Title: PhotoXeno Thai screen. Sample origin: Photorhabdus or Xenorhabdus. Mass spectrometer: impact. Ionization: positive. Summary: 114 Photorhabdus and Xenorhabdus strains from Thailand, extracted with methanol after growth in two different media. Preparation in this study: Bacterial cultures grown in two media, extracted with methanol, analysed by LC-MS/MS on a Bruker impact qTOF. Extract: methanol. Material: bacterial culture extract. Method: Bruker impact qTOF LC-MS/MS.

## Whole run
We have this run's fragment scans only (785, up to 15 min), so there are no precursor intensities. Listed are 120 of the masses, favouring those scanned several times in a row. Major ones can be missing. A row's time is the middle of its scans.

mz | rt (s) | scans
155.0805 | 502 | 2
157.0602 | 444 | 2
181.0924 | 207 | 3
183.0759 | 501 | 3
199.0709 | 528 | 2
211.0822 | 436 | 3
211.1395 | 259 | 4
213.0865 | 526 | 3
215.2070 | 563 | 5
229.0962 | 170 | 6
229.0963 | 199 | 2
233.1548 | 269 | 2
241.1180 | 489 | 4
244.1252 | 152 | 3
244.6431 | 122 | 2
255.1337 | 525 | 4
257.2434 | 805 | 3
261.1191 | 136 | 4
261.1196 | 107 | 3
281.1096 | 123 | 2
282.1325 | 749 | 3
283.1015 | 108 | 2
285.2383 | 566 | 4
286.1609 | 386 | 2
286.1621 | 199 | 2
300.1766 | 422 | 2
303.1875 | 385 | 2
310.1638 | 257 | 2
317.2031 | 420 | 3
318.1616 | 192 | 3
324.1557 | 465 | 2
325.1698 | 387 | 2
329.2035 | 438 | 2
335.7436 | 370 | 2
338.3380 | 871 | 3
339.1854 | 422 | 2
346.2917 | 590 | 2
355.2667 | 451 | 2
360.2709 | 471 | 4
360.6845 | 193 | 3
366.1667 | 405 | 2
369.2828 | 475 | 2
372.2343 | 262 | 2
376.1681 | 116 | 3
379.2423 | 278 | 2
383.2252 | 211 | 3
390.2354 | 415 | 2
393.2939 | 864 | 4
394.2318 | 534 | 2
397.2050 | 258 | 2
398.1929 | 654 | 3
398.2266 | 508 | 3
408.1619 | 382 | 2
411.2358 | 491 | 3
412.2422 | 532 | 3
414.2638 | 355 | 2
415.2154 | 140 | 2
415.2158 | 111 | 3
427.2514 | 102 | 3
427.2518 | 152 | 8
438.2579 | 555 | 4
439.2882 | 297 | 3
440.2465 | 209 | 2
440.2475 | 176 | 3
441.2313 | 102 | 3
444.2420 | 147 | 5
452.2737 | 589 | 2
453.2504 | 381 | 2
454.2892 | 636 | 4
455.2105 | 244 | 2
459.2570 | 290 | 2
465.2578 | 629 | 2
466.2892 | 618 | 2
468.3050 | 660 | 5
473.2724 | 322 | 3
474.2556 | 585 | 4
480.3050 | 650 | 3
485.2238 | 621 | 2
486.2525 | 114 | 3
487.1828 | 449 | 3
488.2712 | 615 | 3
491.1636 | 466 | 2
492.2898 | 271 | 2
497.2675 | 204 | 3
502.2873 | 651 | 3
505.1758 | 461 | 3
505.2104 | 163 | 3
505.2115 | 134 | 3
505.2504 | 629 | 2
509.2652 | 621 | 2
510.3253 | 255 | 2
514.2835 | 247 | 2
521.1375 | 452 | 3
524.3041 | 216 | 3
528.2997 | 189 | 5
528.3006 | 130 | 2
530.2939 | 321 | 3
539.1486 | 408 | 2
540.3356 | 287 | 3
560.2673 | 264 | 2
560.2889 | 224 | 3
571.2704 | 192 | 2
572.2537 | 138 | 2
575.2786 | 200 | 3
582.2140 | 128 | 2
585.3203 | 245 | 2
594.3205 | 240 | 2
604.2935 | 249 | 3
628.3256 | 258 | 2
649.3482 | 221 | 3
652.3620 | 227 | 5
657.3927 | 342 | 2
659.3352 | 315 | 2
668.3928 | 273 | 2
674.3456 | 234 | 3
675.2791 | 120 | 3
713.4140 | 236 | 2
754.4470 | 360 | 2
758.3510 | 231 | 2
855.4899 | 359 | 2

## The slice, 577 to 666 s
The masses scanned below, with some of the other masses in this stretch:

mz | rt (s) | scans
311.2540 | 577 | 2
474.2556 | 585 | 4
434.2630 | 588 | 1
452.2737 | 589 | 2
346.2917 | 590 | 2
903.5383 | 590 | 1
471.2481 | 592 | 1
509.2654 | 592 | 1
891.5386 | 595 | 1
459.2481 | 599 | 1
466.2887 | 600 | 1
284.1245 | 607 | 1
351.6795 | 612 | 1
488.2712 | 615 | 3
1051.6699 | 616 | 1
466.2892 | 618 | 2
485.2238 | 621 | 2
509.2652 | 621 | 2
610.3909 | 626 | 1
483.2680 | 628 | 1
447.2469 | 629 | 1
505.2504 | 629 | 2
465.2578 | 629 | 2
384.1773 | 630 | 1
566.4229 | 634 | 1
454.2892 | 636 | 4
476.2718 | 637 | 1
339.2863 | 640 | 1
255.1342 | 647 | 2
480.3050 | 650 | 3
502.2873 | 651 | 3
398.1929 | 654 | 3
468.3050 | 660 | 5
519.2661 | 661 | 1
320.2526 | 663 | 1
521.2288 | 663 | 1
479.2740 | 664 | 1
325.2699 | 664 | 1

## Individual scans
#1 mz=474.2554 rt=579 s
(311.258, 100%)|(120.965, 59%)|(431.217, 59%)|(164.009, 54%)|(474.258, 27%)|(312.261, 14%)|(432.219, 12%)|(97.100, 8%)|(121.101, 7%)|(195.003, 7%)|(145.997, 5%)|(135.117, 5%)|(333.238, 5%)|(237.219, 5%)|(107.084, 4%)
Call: Likely formula C21H42NO7P ([M+Na]+, ion C21H42NNaO7P+).
Peaks:
97.100 C7H13+
121.101 C9H13+
135.117 C10H15+
145.997 C2H6NNaO3P+
311.258 C19H35O3+
333.238 C19H34NaO3+
431.217 C19H37NaO7P+ (loss of C2H5N)
474.258 C21H42NNaO7P+ precursor

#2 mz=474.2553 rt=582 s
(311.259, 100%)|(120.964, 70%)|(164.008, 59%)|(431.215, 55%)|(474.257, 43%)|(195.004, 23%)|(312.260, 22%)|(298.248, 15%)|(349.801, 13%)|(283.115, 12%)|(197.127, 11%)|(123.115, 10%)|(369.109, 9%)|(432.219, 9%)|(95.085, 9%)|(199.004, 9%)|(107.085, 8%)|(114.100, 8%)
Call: Probably LPE 16:1, C21H42NO7P, as [M+Na]+.
Peaks:
95.085 C7H11+
107.085 C8H11+
311.259 C19H35O3+
431.215 C19H37NaO7P+ (loss of C2H5N)
474.257 C21H42NNaO7P+ precursor

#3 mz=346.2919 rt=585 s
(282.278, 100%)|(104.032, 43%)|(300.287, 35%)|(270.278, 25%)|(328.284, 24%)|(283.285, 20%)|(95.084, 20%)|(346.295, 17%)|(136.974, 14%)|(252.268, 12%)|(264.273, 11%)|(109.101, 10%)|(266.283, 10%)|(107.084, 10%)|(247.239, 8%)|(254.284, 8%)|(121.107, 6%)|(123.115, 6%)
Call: Best formula C19H39NO4 as [M+H]+; not identified further.
Peaks:
95.084 C7H11+
104.032 C3H6NO3+
107.084 C8H11+
109.101 C8H13+
123.115 C9H15+
247.239 C18H31+
252.268 C17H34N+ (loss of C2H6O4)
254.284 C17H36N+ (loss of C2H4O4)
266.283 C18H36N+ (loss of CH4O4)
270.278 C17H36NO+ (loss of C2H4O3)
282.278 C18H36NO+ (loss of CH2O2 + H2O)
300.287 C18H38NO2+ (loss of CH2O2)
328.284 C19H38NO3+ (loss of H2O)
346.295 C19H40NO4+ precursor

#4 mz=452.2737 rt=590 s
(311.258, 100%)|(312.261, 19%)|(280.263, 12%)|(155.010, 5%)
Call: Comes out with scan 2, and the two masses fit one molecule, C21H42NO7P, as [M+Na]+ there and [M+H]+ here. [M+H]+ of LPE 16:1, C21H42NO7P (rule-based lipid annotation).
Peaks:
280.263 C18H34NO+
311.258 C19H35O3+

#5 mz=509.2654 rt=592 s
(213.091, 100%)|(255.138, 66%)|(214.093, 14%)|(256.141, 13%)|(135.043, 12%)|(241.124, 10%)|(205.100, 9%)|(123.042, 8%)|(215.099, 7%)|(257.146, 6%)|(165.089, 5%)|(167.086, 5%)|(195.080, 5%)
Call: Possibly a dimer of the ion at 255.138. Formula candidates: C26H41N2O6S+, score 0.10.

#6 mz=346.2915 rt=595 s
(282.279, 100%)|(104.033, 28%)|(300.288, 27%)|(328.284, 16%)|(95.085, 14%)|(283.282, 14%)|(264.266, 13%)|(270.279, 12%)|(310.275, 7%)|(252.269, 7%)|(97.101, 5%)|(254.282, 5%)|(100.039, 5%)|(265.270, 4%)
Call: C19H40NO4+ fits the precursor's mass; [M+H]+ of C19H39NO4. Structure not assigned.
Peaks:
95.085 C7H11+
97.101 C7H13+
100.039 C4H6NO2+
104.033 C3H6NO3+
252.269 C17H34N+ (loss of C2H6O4)
254.282 C17H36N+ (loss of C2H4O4)
264.266 C18H34N+
270.279 C17H36NO+ (loss of C2H4O3)
282.279 C18H36NO+ (loss of CH2O2 + H2O)
300.288 C18H38NO2+ (loss of CH2O2)
310.275 C19H36NO2+ (loss of 2 H2O)
328.284 C19H38NO3+ (loss of H2O)

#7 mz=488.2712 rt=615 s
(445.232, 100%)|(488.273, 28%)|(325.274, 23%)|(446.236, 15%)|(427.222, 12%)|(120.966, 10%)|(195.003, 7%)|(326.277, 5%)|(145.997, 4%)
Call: Likely formula C22H44NO7P ([M+Na]+, ion C22H44NNaO7P+).
Peaks:
145.997 C2H6NNaO3P+
325.274 C20H37O3+
427.222 C20H37NaO6P+ (loss of C2H7NO)
445.232 C20H39NaO7P+ (loss of C2H5N)
488.273 C22H44NNaO7P+ precursor

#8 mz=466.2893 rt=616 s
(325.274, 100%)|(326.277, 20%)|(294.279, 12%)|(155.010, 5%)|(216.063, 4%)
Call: Elutes with scan 7, and together they fit one molecule, C22H44NO7P, as [M+Na]+ there and [M+H]+ here. [M+H]+ of LPE 17:1, C22H44NO7P (rule-based lipid annotation).
Peaks:
294.279 C19H36NO+
325.274 C20H37O3+

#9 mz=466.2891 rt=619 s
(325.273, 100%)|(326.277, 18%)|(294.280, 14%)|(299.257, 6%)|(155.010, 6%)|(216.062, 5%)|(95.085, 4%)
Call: Comes out with scan 7, and together they fit one molecule, C22H44NO7P, as [M+Na]+ there and [M+H]+ here. LPE 17:1, C22H44NO7P, [M+H]+; lysophosphatidylethanolamine by its class-specific fragments.
Peaks:
95.085 C7H11+
155.010 C3H8O5P+
294.280 C19H36NO+
299.257 C18H35O3+
325.273 C20H37O3+

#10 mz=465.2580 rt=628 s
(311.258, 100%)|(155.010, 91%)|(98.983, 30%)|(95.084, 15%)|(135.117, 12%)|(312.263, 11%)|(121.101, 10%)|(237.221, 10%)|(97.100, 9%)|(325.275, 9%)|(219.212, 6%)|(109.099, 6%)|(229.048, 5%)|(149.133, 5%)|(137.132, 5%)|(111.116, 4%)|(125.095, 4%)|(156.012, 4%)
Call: Composition C22H42O8P+; not identified further. Likely class: Glycerophospholipids.
Peaks:
95.084 C7H11+
97.100 C7H13+
98.983 H4O4P+
109.099 C8H13+
111.116 C8H15+
121.101 C9H13+
125.095 C8H13O+
135.117 C10H15+
137.132 C10H17+
149.133 C11H17+
237.221 C16H29O+
311.258 C19H35O3+
325.275 C20H37O3+

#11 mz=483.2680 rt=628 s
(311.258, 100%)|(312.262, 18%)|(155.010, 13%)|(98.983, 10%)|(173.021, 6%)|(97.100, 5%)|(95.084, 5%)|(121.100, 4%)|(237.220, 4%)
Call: Likely formula C22H43O9P ([M+H]+, ion C22H44O9P+).
Peaks:
95.084 C7H11+
97.100 C7H13+
98.983 H4O4P+
121.100 C9H13+
155.010 C3H8O5P+
237.220 C16H29O+
311.258 C19H35O3+

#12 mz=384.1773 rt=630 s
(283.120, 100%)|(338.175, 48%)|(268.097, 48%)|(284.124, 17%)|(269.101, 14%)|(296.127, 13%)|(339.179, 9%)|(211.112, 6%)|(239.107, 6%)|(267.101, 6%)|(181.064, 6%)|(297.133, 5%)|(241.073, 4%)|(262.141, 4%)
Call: Likely formula C22H25NO5 ([M+H]+, ion C22H26NO5+).
Peaks:
181.064 C13H9O+
211.112 C15H15O+
239.107 C16H15O2+
262.141 C15H20NO3+
267.101 C17H15O3+
268.097 C16H14NO3+
296.127 C18H18NO3+ (loss of C4H8O2)
338.175 C21H24NO3+ (loss of CH2O2)

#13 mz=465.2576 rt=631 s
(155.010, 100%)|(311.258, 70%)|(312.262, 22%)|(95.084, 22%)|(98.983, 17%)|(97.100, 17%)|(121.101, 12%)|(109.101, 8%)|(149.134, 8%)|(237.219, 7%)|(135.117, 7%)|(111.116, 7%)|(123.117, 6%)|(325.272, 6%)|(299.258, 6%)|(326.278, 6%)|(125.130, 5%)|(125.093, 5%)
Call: Comes out with scan 11, and the two masses fit one molecule, C22H43O9P, as [M+H]+ there and [M+H-H2O]+ here. So this ion is probably C22H42O8P+.
Peaks:
95.084 C7H11+
97.100 C7H13+
98.983 H4O4P+
109.101 C8H13+
111.116 C8H15+
121.101 C9H13+
123.117 C9H15+
135.117 C10H15+
155.010 C3H8O5P+
237.219 C16H29O+
299.258 C18H35O3+
311.258 C19H35O3+
325.272 C20H37O3+

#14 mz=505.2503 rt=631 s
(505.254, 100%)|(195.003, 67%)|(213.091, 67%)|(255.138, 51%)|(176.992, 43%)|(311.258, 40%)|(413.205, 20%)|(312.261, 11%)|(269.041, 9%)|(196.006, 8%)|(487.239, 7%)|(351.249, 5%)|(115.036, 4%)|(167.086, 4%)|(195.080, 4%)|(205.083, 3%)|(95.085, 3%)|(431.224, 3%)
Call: Appears at about the same time as scan 11, and together they fit one molecule, C22H43O9P, as [M+H]+ there and [M+Na]+ here. Probably LPG 16:1, C22H43O9P, as [M+Na]+.
Peaks:
95.085 C7H11+
167.086 C13H11+
195.080 C14H11O+
213.091 C14H13O2+
255.138 C17H19O2+
487.239 C22H41NaO8P+ (loss of H2O)
505.254 C22H43NaO9P+ precursor

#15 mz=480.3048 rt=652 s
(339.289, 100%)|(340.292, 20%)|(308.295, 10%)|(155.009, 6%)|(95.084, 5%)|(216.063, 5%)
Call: Level 3: LPE 18:1 | C23H46NO7P | [M+H]+.
Peaks:
95.084 C7H11+
155.009 C3H8O5P+
308.295 C20H38NO+
339.289 C21H39O3+

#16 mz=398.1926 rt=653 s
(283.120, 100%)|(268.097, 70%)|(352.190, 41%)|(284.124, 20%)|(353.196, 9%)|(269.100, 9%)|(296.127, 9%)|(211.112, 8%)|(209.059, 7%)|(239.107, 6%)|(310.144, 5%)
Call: Likely formula C23H27NO5 ([M+H]+, ion C23H28NO5+).
Peaks:
209.059 C14H9O2+
211.112 C15H15O+
239.107 C16H15O2+
268.097 C16H14NO3+
296.127 C18H18NO3+
310.144 C19H20NO3+ (loss of C4H8O2)
352.190 C22H26NO3+ (loss of CH2O2)

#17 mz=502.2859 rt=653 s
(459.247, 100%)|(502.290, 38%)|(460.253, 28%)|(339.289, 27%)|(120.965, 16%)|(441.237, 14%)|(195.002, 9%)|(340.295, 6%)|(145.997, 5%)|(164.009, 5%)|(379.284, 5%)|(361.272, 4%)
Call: Appears at about the same time as scan 15, and the two masses fit one molecule, C23H46NO7P, as [M+H]+ there and [M+Na]+ here. [M+Na]+ of LPE 18:1, C23H46NO7P; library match, given at the level the spectrum supports.
Peaks:
145.997 C2H6NNaO3P+
339.289 C21H39O3+
441.237 C21H39NaO6P+ (loss of C2H7NO)
459.247 C21H41NaO7P+ (loss of C2H5N)
502.290 C23H46NNaO7P+ precursor

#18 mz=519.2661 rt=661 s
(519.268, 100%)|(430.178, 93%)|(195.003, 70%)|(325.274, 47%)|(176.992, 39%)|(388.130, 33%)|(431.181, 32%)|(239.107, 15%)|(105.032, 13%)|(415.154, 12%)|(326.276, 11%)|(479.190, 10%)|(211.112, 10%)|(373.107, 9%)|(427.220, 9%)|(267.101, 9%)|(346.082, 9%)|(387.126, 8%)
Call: Composition C23H45NaO9P+; not identified further.
Peaks:
211.112 C15H15O+
239.107 C16H15O2+
325.274 C20H37O3+
519.268 C23H45NaO9P+ precursor

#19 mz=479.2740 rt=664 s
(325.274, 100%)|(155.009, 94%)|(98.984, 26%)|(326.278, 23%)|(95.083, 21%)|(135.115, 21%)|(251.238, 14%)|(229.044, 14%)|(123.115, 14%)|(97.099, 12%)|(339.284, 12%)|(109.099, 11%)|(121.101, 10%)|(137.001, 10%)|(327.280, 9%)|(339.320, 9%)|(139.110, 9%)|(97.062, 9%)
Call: Composition C23H44O8P+; not identified further. Likely class: Glycerophospholipids.
Peaks:
95.083 C7H11+
97.062 C6H9O+
97.099 C7H13+
98.984 H4O4P+
109.099 C8H13+
121.101 C9H13+
123.115 C9H15+
135.115 C10H15+
139.110 C9H15O+
155.009 C3H8O5P+
229.044 C6H14O7P+
251.238 C17H31O+
325.274 C20H37O3+
339.284 C21H39O3+

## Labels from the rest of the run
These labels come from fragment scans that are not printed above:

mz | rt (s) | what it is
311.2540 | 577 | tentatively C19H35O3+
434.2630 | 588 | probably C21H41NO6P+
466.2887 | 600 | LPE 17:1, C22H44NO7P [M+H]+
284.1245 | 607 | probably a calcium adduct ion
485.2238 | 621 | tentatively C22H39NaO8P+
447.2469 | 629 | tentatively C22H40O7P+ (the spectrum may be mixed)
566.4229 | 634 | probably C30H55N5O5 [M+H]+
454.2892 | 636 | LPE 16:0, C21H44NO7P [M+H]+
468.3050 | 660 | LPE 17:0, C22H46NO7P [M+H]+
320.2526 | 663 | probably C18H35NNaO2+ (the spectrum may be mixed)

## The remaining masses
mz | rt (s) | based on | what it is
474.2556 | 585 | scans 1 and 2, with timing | probably [M+Na]+ of the molecule that gives 452.2737 (LPE 16:1)
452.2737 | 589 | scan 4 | LPE 16:1, C21H42NO7P [M+H]+
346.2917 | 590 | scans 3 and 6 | probably C19H39NO4 [M+H]+
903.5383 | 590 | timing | probably [2M+H]+ of the molecule that gives 452.2737 (LPE 16:1)
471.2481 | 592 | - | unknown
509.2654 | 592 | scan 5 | unknown
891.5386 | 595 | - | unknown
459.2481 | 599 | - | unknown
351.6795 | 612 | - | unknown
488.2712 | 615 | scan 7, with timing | probably [M+Na]+ of the molecule that gives 466.2892 (LPE 17:1)
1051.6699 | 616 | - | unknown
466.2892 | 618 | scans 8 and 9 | LPE 17:1, C22H44NO7P [M+H]+
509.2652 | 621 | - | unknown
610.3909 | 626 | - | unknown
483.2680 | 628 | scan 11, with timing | probably [M+H]+ of the molecule that gives 505.2504 (likely LPG 16:1)
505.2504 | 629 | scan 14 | likely LPG 16:1, C22H43O9P [M+Na]+
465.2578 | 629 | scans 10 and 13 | C22H42O8P+
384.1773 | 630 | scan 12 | probably C22H25NO5 [M+H]+
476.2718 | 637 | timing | probably [M+Na]+ of the molecule that gives 454.2892 (LPE 16:0)
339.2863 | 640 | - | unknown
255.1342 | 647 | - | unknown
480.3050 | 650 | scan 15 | LPE 18:1, C23H46NO7P [M+H]+
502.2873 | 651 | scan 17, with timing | probably [M+Na]+ of the molecule that gives 480.3050 (LPE 18:1)
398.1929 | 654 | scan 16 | probably C23H27NO5 [M+H]+
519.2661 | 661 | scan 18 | C23H45NaO9P+
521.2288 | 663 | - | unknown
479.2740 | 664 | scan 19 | C23H44O8P+
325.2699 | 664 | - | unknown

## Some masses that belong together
- At 589 s, 3 masses probably come from one molecule, LPE 16:1 (C21H42NO7P): 452.2737 [M+H]+, 474.2556 [M+Na]+ and 903.5383 [2M+H]+.
- At 618 s, 2 masses probably come from one molecule, LPE 17:1 (C22H44NO7P): 466.2892 [M+H]+ and 488.2712 [M+Na]+.
- At 629 s, 2 masses probably come from one molecule, likely LPG 16:1 (C22H43O9P): 505.2504 [M+Na]+ and 483.2680 [M+H]+.
- At 636 s, 2 masses probably come from one molecule, LPE 16:0 (C21H44NO7P): 454.2892 [M+H]+ and 476.2718 [M+Na]+.
- At 650 s, 2 masses probably come from one molecule, LPE 18:1 (C23H46NO7P): 480.3050 [M+H]+ and 502.2873 [M+Na]+.